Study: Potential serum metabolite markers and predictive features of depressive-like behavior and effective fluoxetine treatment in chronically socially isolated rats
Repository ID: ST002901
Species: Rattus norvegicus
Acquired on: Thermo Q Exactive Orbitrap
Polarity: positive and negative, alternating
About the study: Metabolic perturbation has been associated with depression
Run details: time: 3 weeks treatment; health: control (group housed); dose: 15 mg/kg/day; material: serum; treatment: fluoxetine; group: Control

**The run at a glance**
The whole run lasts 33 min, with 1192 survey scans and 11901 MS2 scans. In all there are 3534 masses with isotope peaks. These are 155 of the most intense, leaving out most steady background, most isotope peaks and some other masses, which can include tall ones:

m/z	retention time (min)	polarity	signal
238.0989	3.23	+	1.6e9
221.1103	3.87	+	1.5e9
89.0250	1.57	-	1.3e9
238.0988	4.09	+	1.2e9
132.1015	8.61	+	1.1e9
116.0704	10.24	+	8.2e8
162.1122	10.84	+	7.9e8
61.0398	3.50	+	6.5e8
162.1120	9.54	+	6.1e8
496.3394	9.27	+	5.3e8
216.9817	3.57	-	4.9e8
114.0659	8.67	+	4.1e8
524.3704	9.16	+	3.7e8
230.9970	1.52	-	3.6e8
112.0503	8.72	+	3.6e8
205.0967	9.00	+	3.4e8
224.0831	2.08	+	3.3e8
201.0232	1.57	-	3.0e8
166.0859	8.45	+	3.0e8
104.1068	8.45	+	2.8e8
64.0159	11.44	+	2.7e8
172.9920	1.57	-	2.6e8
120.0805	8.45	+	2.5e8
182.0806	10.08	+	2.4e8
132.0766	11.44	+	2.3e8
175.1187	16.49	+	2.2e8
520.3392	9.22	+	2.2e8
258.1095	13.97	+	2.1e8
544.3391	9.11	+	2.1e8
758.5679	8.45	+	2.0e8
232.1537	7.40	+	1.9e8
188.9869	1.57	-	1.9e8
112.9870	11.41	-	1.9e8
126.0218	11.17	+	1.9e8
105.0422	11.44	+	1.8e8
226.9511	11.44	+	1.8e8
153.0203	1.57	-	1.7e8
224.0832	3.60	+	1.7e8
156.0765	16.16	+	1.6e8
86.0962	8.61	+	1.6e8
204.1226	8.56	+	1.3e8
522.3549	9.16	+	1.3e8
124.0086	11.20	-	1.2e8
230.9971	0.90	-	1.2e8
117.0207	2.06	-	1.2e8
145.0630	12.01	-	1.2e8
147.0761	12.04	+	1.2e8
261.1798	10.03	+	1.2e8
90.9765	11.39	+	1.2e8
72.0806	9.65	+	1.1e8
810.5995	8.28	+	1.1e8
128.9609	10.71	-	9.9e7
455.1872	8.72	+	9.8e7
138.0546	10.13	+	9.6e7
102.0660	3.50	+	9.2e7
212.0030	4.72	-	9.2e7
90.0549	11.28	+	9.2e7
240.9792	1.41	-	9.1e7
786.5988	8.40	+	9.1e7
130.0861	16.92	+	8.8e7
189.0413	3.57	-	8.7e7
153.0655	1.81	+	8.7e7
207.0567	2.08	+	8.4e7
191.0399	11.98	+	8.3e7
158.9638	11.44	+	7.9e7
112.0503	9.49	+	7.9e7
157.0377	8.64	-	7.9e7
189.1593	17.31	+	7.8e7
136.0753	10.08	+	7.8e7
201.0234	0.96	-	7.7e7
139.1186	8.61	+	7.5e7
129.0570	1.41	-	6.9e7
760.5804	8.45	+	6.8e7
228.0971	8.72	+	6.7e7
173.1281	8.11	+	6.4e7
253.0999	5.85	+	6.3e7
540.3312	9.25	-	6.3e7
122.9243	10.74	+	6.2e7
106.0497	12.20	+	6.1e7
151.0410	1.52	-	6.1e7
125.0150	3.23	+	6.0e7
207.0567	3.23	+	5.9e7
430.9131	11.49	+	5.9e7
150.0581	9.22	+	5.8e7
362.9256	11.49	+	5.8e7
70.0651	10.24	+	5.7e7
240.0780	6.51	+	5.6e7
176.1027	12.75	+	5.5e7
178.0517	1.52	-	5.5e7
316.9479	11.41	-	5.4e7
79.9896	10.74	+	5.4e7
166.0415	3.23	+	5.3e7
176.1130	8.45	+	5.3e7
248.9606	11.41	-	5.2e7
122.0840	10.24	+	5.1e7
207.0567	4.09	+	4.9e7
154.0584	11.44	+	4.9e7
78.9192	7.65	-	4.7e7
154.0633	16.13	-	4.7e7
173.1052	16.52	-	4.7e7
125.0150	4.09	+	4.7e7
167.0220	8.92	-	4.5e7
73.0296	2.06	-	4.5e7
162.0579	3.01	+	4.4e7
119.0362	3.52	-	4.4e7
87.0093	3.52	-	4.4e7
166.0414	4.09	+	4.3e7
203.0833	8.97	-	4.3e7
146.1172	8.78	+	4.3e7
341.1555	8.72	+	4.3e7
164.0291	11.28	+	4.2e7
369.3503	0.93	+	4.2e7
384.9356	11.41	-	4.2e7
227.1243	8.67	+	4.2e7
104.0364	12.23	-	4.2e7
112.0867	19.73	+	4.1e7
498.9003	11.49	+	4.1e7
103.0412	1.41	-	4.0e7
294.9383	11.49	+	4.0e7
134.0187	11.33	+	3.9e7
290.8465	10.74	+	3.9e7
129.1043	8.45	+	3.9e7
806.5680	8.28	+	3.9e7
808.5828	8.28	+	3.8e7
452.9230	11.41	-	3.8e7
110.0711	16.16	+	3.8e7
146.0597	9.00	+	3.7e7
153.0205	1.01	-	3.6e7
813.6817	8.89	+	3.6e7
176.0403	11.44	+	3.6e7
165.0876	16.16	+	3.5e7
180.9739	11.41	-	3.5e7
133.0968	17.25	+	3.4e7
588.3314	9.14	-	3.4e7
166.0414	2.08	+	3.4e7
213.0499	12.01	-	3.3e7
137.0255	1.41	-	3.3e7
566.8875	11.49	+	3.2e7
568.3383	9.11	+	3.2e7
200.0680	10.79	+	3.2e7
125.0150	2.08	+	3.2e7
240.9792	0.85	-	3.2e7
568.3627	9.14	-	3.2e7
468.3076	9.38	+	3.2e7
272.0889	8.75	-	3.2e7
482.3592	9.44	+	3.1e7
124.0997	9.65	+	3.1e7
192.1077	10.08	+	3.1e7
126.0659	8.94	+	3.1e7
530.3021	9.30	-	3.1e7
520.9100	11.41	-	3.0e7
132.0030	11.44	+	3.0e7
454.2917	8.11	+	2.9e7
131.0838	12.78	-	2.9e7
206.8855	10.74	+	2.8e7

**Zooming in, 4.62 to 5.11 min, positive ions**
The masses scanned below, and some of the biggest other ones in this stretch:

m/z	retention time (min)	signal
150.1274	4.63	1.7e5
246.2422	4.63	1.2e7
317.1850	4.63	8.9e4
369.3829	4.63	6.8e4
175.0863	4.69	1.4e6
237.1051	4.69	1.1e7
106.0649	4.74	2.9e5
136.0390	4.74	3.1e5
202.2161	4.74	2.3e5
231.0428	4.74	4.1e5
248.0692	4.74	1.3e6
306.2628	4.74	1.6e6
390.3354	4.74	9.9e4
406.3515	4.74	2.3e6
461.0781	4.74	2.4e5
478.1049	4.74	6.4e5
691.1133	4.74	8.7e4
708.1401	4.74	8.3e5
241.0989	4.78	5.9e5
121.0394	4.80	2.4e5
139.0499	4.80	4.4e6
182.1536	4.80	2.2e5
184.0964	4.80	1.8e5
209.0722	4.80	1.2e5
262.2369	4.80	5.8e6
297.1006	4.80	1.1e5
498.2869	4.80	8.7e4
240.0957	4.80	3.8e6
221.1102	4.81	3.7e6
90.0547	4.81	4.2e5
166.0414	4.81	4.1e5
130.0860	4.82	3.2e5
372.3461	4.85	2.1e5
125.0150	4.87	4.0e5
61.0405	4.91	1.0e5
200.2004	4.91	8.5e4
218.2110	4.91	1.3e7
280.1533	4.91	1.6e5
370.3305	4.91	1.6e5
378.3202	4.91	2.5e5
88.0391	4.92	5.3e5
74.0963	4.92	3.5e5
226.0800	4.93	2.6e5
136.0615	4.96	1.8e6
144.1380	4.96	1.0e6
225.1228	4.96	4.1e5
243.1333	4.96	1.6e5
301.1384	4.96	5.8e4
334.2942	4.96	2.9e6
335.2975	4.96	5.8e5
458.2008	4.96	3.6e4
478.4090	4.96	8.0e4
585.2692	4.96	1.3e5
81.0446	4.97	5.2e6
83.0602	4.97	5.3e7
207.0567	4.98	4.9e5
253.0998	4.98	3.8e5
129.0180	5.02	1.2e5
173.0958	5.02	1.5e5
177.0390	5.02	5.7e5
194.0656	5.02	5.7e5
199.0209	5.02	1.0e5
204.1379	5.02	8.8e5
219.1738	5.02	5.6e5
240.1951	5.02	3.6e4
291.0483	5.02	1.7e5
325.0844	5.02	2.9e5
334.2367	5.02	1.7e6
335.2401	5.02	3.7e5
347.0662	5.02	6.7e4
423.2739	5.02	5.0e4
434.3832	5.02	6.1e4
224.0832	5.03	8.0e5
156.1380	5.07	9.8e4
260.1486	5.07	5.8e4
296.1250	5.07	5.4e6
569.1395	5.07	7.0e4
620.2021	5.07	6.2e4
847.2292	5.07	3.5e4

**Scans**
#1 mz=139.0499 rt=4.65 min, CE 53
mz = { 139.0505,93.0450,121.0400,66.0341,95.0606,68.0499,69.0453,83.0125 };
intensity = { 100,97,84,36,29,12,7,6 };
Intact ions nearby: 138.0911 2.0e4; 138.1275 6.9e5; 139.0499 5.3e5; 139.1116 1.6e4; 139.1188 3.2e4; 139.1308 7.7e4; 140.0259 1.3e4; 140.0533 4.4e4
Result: [M+H]+, C6H6N2O2, O=C(O)C=Cc1cnc[nH]1, Urocanic acid [level 2]. Class: Organoheterocyclic compounds / Azoles.
Assigned peaks: 66.0341 C4H4N+ loss of C2H3NO2; 68.0499 C4H6N+ loss of C2HNO2; 69.0453 C3H5N2+ loss of C3H2O2; 93.0450 C5H5N2+ loss of CH2O2; 95.0606 C5H7N2+ loss of CO2; 121.0400 C6H5N2O+ loss of H2O; 139.0505 C6H7N2O2+ precursor

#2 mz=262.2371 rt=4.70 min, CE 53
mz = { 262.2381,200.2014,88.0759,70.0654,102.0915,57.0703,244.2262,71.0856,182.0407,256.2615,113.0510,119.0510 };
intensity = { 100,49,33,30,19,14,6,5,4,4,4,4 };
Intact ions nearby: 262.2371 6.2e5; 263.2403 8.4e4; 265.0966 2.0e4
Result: Tentatively 2-[2-(2-hydroxyethoxy)ethyl-octylamino]ethanol, CCCCCCCCN(CCO)CCOCCO (C14H31NO3, [M+H]+). Confidence 0.69. Likely class: Organonitrogen compounds.
Assigned peaks: 57.0703 C4H9+; 70.0654 C4H8N+; 71.0856 C5H11+; 88.0759 C4H10NO+; 102.0915 C5H12NO+; 200.2014 C12H26NO+ loss of C2H6O2; 262.2381 C14H32NO3+ precursor
Ranked candidates for C14H31NO3 [M+H]+: 2-[2-(2-hydroxyethoxy)ethyl-octylamino]ethanol, CCCCCCCCN(CCO)CCOCCO 0.69; something else 0.31

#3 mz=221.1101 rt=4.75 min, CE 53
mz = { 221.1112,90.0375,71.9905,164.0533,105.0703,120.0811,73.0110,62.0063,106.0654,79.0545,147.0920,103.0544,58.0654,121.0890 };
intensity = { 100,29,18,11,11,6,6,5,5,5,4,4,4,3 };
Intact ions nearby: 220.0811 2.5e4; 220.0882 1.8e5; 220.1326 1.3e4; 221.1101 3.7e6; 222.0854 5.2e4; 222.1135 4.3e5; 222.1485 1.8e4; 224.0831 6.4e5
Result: Putatively Xylazine (C12H16N2S, [M+H]+): Cc1cccc(C)c1NC1=NCCCS1.
Assigned peaks: 58.0654 C3H8N+; 62.0063 CH4NS+; 71.9905 C2H2NS+; 73.0110 C3H5S+; 90.0375 C3H8NS+; 103.0544 C8H7+; 105.0703 C8H9+ from *c1c(C)cccc1C; 106.0654 C7H8N+; 120.0811 C8H10N+ from *Nc1c(C)cccc1C; 147.0920 C9H11N2+ loss of C3H6S; 164.0533 C9H10NS+ loss of C3H7N; 221.1112 C12H17N2S+ precursor

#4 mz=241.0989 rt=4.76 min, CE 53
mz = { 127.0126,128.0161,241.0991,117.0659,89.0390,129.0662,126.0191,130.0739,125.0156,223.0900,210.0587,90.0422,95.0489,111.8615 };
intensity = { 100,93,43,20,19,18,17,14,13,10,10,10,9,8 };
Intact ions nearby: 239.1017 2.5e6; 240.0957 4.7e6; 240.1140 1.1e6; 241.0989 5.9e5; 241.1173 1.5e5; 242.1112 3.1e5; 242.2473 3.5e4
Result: Mass differences fit H2O to 223.0900.

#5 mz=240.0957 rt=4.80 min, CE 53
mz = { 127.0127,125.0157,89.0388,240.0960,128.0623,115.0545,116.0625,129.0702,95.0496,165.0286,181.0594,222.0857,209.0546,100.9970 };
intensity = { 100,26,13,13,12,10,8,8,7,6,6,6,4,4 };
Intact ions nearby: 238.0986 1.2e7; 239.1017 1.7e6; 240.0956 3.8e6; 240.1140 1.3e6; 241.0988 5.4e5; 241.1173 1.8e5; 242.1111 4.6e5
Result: The ion is C13H17ClNO+. The selected precursor is its M+2 isotope peak.

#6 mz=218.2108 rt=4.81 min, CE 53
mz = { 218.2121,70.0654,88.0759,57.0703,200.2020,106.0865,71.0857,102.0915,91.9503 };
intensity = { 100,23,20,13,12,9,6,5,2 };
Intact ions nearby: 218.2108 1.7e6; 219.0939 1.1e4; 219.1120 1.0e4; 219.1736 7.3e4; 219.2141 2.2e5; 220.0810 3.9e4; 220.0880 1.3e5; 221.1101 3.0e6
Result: Tentatively 2-[2-hydroxyethyl(octyl)amino]ethanol, CCCCCCCCN(CCO)CCO (C12H27NO2, [M+H]+). Confidence 0.60. Likely class: Organonitrogen compounds.
Assigned peaks: 57.0703 C4H9+; 70.0654 C4H8N+; 71.0857 C5H11+; 88.0759 C4H10NO+; 102.0915 C5H12NO+; 106.0865 C4H12NO2+; 200.2020 C12H26NO+ loss of H2O; 218.2121 C12H28NO2+ precursor
Ranked candidates: 2-[2-hydroxyethyl(octyl)amino]ethanol, CCCCCCCCN(CCO)CCO as [M+H]+ 0.60; Dodecanoic acid, CCCCCCCCCCCC(=O)O as [M+NH4]+ 0.07; something else 0.33

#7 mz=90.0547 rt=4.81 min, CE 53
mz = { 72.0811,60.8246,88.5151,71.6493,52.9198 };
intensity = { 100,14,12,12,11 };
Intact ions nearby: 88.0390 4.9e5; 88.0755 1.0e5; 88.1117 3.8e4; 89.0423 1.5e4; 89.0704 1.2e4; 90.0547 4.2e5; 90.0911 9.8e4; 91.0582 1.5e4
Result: The ion is C3H8NO2+. A better scan would help confirm this. Some main peaks are unassigned, so the spectrum may be mixed.

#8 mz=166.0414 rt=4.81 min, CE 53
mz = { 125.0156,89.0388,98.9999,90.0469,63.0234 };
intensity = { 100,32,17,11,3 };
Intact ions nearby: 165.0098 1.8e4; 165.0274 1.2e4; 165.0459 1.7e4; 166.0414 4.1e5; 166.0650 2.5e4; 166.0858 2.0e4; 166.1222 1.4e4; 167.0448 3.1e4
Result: The ion is C9H9ClN+. Confidence 0.99. Likely class: Benzene and substituted derivatives.
Assigned peaks: 89.0388 C7H5+ loss of C2H4ClN; 90.0469 C7H6+•; 98.9999 C5H4Cl+ loss of C4H5N; 125.0156 C7H6Cl+ loss of C2H3N

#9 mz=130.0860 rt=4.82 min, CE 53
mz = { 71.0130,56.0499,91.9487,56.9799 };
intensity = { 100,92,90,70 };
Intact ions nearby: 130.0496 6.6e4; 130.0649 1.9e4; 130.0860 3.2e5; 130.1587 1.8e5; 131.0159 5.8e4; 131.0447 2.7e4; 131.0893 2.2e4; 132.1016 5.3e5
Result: The ion is C6H12NO2+. Confidence 0.98.
Assigned peaks: 56.0499 C3H6N+ loss of C3H6O2; 71.0130 C3H3O2+ loss of C3H9N
Ranked candidates for C6H11NO2 [M+H]+: O=C(CO)CCN1CC1 (in silico) 0.11; something else 0.89

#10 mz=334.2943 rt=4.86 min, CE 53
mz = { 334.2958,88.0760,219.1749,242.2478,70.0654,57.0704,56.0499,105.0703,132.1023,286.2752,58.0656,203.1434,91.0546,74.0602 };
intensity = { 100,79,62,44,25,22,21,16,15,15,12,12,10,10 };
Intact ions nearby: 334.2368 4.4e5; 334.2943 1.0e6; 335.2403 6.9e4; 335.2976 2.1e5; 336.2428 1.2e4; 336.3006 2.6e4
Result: Tentative formulas, best first: C18H40NO4+ 0.84. Assuming C18H40NO4+: peaks explained: 286.2752 C17H36NO2+, 242.2478 C15H32NO+, 105.0703 C8H9+, 91.0546 C7H7+, 57.0704 C4H9+.

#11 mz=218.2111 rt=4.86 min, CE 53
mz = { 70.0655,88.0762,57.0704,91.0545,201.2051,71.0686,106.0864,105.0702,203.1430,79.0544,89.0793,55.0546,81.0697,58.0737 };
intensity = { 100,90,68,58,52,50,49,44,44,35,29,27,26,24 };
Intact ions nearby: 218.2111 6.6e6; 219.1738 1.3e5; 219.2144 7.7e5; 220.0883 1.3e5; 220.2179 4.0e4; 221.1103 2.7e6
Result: The ion is C12H28NO2+. Confidence 0.97.
Assigned peaks: 55.0546 C4H7+; 57.0704 C4H9+; 79.0544 C6H7+; 81.0697 C6H9+

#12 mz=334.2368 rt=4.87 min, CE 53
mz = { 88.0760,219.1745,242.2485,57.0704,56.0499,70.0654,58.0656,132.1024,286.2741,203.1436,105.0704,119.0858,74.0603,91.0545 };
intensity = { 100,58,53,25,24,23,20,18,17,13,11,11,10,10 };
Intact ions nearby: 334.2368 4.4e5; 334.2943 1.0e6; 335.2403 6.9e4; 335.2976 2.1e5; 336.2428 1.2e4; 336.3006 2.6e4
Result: Ion formula probably C20H32NO3+. A better scan would help confirm this. Confidence 0.80. The spectrum may be mixed.
Assigned peaks: 56.0499 C3H6N+; 57.0704 C4H9+; 58.0656 C3H8N+; 70.0654 C4H8N+; 74.0603 C3H8NO+; 88.0760 C4H10NO+; 91.0545 C7H7+; 105.0704 C8H9+; 119.0858 C9H11+; 132.1024 C6H14NO2+; 203.1436 C14H19O+; 219.1745 C15H23O+

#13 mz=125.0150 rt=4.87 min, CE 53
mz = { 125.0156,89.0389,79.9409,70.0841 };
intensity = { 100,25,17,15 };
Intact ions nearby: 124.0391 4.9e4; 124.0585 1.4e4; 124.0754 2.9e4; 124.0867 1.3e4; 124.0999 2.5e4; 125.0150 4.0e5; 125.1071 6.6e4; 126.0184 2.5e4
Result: Ion formula probably C7H6Cl+. A better scan would help confirm this.

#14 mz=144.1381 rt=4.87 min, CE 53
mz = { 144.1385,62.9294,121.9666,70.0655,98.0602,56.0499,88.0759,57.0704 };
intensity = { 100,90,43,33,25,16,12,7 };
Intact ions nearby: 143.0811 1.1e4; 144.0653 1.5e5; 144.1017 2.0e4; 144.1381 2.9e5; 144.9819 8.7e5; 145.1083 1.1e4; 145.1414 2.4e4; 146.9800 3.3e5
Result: C8H18NO+; most likely C8H17NO as [M+H]+. No structure assigned.

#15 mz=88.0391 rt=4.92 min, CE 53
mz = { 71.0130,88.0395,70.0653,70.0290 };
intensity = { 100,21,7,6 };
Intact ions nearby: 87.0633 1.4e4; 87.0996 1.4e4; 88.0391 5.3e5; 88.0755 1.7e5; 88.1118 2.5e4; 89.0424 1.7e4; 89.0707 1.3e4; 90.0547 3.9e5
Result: The ion is C3H6NO2+. Confidence 1.00.
Assigned peaks: 70.0290 C3H4NO+ loss of H2O; 71.0130 C3H3O2+ loss of NH3; 88.0395 C3H6NO2+ precursor

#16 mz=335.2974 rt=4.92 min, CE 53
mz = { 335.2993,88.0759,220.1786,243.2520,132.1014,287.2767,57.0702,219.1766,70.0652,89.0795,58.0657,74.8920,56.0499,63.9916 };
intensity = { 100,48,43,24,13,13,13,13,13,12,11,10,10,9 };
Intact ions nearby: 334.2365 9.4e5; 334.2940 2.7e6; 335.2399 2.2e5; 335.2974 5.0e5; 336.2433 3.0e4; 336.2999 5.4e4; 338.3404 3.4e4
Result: Not annotated.

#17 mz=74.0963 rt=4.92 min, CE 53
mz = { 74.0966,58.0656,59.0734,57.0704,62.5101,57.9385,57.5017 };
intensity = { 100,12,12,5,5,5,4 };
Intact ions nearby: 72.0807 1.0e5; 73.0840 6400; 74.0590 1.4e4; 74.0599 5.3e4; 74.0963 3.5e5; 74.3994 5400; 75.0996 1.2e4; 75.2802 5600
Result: C4H12N+; most likely C4H11N as [M+H]+. No structure assigned. Confidence 0.77. Likely class: Organonitrogen compounds.
Assigned peaks: 57.0704 C4H9+ loss of NH3; 58.0656 C3H8N+ loss of CH4; 74.0966 C4H12N+ precursor

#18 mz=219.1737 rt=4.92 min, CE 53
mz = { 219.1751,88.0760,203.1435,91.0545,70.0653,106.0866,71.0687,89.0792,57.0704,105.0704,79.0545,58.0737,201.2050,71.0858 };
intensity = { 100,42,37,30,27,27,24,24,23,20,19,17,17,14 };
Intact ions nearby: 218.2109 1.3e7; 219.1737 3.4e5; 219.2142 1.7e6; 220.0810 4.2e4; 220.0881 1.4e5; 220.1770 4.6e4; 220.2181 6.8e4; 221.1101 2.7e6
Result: Unknown. The spectrum may be mixed.

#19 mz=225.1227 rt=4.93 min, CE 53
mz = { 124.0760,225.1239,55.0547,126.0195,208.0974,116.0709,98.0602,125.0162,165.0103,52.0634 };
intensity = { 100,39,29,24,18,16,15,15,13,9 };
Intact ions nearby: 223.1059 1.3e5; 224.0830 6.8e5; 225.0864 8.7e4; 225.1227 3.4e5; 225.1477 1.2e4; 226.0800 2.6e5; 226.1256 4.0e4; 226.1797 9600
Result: The ion is C11H17N2O3+. Confidence 0.99.
Assigned peaks: 55.0547 C4H7+; 98.0602 C5H8NO+; 116.0709 C5H10NO2+; 124.0760 C7H10NO+; 126.0195 C5H4NO3+ loss of C6H13N; 208.0974 C11H14NO3+ loss of NH3; 225.1239 C11H17N2O3+ precursor

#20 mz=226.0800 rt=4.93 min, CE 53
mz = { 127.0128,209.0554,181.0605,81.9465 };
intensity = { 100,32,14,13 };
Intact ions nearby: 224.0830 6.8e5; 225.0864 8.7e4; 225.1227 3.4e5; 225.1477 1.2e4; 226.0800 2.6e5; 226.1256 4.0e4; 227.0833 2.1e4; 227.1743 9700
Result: Ion formula probably C12H15ClNO+. The selected precursor is its M+2 isotope peak.

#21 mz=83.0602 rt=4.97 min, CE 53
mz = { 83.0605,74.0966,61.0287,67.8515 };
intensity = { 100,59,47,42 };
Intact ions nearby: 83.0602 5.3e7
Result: C4H7N2+; most likely C4H6N2 as [M+H]+. No structure assigned. Some main peaks are unassigned, so the spectrum may be mixed.

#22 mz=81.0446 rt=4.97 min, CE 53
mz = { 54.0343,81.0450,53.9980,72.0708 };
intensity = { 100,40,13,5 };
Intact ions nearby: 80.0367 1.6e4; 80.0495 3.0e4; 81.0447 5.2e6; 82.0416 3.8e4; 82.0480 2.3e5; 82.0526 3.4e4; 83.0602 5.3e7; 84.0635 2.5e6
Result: C4H5N2+; most likely C4H4N2 as [M+H]+. No structure assigned. Confidence 0.84.
Assigned peaks: 54.0343 C3H4N+ loss of HCN; 81.0450 C4H5N2+ precursor

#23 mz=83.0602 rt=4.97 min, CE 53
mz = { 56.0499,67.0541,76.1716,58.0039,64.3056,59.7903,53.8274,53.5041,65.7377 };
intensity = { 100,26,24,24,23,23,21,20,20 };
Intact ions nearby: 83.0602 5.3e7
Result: C4H7N2+; most likely C4H6N2 as [M+H]+. No structure assigned. Some main peaks are unassigned, so the spectrum may be mixed.

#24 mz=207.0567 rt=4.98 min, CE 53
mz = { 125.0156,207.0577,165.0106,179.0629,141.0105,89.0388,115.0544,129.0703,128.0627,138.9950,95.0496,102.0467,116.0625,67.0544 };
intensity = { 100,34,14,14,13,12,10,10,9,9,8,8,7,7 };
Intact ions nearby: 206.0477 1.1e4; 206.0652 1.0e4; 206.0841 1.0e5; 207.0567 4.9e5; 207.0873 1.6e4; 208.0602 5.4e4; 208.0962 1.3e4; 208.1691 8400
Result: The ion is C12H12ClO+. Confidence 0.99.
Assigned peaks: 67.0544 C5H7+; 89.0388 C7H5+; 95.0496 C6H7O+; 115.0544 C9H7+ loss of C3H5ClO; 125.0156 C7H6Cl+ loss of C5H6O; 129.0703 C10H9+ loss of C2H3ClO; 138.9950 C7H4ClO+ loss of C5H8; 141.0105 C7H6ClO+ loss of C5H6; 165.0106 C9H6ClO+ loss of C3H6; 179.0629 C11H12Cl+ loss of CO; 207.0577 C12H12ClO+ precursor

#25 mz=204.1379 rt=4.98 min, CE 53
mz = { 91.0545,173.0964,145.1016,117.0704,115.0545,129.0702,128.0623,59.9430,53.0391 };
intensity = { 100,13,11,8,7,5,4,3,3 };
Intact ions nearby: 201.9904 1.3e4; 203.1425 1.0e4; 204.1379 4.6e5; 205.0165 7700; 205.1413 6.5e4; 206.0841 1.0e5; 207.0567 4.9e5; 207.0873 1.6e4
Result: The ion is C13H18NO+. Confidence 1.00.
Assigned peaks: 91.0545 C7H7+; 115.0545 C9H7+ loss of C4H11NO; 117.0704 C9H9+ loss of C4H9NO; 129.0702 C10H9+ loss of C3H9NO; 145.1016 C11H13+ loss of C2H5NO; 173.0964 C12H13O+ loss of CH5N

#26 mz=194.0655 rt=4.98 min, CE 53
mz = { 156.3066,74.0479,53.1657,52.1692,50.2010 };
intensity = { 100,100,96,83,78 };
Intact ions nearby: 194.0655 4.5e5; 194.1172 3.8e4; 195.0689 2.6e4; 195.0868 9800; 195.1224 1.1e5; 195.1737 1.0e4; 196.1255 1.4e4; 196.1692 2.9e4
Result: The ion is C6H12NO6+. This ion alone may not settle the call. Some main peaks are unassigned, so the spectrum may be mixed.

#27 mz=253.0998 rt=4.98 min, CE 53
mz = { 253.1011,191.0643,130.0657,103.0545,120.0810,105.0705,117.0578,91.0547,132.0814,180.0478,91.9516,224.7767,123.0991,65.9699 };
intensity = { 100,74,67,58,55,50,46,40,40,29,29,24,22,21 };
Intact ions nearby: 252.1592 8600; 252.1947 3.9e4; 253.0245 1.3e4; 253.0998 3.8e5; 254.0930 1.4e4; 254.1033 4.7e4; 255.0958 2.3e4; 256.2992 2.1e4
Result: C12H17N2O2S+; most likely C12H16N2O2S as [M+H]+. No structure assigned. Confidence 0.86.
Assigned peaks: 91.0547 C7H7+; 103.0545 C8H7+; 105.0705 C8H9+; 117.0578 C8H7N+•; 120.0810 C8H10N+; 130.0657 C9H8N+; 132.0814 C9H10N+; 180.0478 C9H10NOS+ loss of C3H7NO; 191.0643 C10H11N2S+ loss of C2H6O2; 253.1011 C12H17N2O2S+ precursor

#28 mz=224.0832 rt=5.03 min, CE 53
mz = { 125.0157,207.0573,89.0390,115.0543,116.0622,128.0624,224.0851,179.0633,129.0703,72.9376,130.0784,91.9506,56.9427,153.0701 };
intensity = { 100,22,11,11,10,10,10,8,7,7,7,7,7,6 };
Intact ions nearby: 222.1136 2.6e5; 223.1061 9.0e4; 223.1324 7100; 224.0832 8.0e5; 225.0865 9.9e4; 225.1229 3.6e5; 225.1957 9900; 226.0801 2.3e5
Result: The ion is C12H15ClNO+. Confidence 1.00. Likely class: Benzene and substituted derivatives.
Assigned peaks: 89.0390 C7H5+; 115.0543 C9H7+; 125.0157 C7H6Cl+ loss of C5H9NO; 129.0703 C10H9+ loss of C2H6ClNO; 179.0633 C11H12Cl+ loss of CH3NO; 207.0573 C12H12ClO+ loss of NH3; 224.0851 C12H15ClNO+ precursor

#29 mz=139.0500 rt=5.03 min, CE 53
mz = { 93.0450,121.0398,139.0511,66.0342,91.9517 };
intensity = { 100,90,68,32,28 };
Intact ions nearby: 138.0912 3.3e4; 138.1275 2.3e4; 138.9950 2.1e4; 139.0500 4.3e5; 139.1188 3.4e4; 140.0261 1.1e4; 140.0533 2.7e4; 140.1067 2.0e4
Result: C6H7N2O2+; most likely C6H6N2O2 as [M+H]+. No structure assigned. Confidence 0.99.
Assigned peaks: 66.0342 C4H4N+ loss of C2H3NO2; 93.0450 C5H5N2+ loss of CH2O2; 121.0398 C6H5N2O+ loss of H2O; 139.0511 C6H7N2O2+ precursor
Ranked candidates for C6H6N2O2 [M+H]+: Urocanic acid, O=C(O)C=Cc1cnc[nH]1 0.28; 2-aminonicotinic acid, Nc1ncccc1C(=O)O 0.09; something else 0.63

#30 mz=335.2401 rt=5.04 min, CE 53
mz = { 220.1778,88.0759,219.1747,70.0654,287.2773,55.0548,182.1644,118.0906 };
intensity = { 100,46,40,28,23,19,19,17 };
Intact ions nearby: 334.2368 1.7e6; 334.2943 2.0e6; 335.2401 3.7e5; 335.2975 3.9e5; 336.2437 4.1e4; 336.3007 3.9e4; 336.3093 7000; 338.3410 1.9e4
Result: Ion formula probably C20H32NO3+. The selected precursor is its M+1 isotope peak. The spectrum may be mixed.

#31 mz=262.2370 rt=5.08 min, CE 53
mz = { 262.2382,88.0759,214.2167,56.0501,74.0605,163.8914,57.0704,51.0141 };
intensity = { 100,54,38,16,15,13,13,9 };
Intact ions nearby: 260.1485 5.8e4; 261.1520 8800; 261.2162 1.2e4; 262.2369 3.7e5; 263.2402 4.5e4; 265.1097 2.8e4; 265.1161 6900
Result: The ion is C14H32NO3+. Confidence 0.98.
Assigned peaks: 56.0501 C3H6N+; 57.0704 C4H9+; 74.0605 C3H8NO+; 88.0759 C4H10NO+; 214.2167 C13H28NO+ loss of CH4O2; 262.2382 C14H32NO3+ precursor

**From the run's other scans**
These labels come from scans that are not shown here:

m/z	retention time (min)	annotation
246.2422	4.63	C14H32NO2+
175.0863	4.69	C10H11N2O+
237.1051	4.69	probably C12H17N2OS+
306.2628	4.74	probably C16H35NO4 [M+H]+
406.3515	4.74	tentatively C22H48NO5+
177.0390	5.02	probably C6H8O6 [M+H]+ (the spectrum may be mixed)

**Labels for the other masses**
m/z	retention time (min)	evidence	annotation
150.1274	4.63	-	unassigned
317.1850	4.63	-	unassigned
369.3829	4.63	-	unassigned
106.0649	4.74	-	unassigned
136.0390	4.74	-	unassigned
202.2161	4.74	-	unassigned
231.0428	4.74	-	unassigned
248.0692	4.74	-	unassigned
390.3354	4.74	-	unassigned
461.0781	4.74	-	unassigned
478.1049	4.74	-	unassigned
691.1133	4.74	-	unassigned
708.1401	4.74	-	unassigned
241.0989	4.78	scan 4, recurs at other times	unassigned (perhaps background, or a peak's tail)
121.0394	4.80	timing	probably [M+H-H2O]+ of the molecule that gives 139.0499 (putatively Urocanic acid)
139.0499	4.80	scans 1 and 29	putatively Urocanic acid, C6H6N2O2 [M+H]+
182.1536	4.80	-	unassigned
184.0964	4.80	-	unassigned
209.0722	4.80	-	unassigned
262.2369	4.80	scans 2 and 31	tentatively 2-[2-(2-hydroxyethoxy)ethyl-octylamino]ethanol, C14H31NO3 [M+H]+, usually a lab contaminant
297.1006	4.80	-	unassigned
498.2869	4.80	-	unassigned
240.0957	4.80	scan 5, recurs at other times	perhaps an isotope peak of C13H17ClNO+ (perhaps background, or a peak's tail)
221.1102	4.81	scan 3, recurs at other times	putatively Xylazine, C12H16N2S [M+H]+ (perhaps background, or a peak's tail)
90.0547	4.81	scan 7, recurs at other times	probably C3H8NO2+ (the spectrum may be mixed) (perhaps background, or a peak's tail)
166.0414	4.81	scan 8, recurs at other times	C9H9ClN+ (perhaps background, or a peak's tail)
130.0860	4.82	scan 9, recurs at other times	C6H12NO2+ (perhaps background, or a peak's tail)
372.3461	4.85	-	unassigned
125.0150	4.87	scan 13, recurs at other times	tentatively C7H6Cl+ (perhaps background, or a peak's tail)
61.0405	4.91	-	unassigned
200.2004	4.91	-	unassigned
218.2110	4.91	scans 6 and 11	tentatively 2-[2-hydroxyethyl(octyl)amino]ethanol, C12H27NO2 [M+H]+, usually a lab contaminant
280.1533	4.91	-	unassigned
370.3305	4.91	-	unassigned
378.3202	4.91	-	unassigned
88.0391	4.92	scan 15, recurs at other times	C3H6NO2+ (perhaps background, or a peak's tail)
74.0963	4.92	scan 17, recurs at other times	probably C4H11N [M+H]+ (perhaps background, or a peak's tail)
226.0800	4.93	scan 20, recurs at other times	perhaps an isotope peak of C12H15ClNO+ (perhaps background, or a peak's tail)
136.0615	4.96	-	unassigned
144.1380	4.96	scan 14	probably C8H17NO [M+H]+
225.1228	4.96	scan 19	C11H17N2O3+
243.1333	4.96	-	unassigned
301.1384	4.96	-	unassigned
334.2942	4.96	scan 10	unassigned
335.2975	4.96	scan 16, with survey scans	probably an isotope peak of 334.2942
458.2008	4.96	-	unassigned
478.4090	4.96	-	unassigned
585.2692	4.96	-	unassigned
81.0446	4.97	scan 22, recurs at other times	probably C4H4N2 [M+H]+ (perhaps background, or a peak's tail)
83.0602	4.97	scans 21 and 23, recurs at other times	probably C4H6N2 [M+H]+ (the spectrum may be mixed) (perhaps background, or a peak's tail)
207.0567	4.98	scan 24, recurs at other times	C12H12ClO+ (perhaps background, or a peak's tail)
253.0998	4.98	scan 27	probably C12H16N2O2S [M+H]+
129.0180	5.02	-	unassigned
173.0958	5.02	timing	probably an in-source fragment of the molecule that gives 204.1379 (C13H18NO+)
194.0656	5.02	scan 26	probably C6H12NO6+ (the spectrum may be mixed)
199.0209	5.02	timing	probably [M+Na]+ of the molecule that gives 177.0390 (C6H8O6)
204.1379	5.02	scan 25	C13H18NO+
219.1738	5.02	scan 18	unassigned
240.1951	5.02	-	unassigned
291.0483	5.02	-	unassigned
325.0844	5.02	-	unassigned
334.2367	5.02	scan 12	tentatively C20H32NO3+ (the spectrum may be mixed)
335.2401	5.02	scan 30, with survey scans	probably an isotope peak of 334.2367
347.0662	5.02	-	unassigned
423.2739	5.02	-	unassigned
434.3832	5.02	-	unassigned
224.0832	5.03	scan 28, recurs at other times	C12H15ClNO+ (perhaps background, or a peak's tail)
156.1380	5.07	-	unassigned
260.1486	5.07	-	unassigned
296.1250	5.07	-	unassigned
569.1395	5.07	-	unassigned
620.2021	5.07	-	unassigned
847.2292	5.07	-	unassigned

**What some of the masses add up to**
- At 4.80 min, 2 masses probably come from one molecule, putatively Urocanic acid (C6H6N2O2): 139.0499 [M+H]+ and 121.0394 [M+H-H2O]+.
- At 5.02 min, 2 masses probably come from one molecule, C6H8O6: 177.0390 [M+H]+ and 199.0209 [M+Na]+.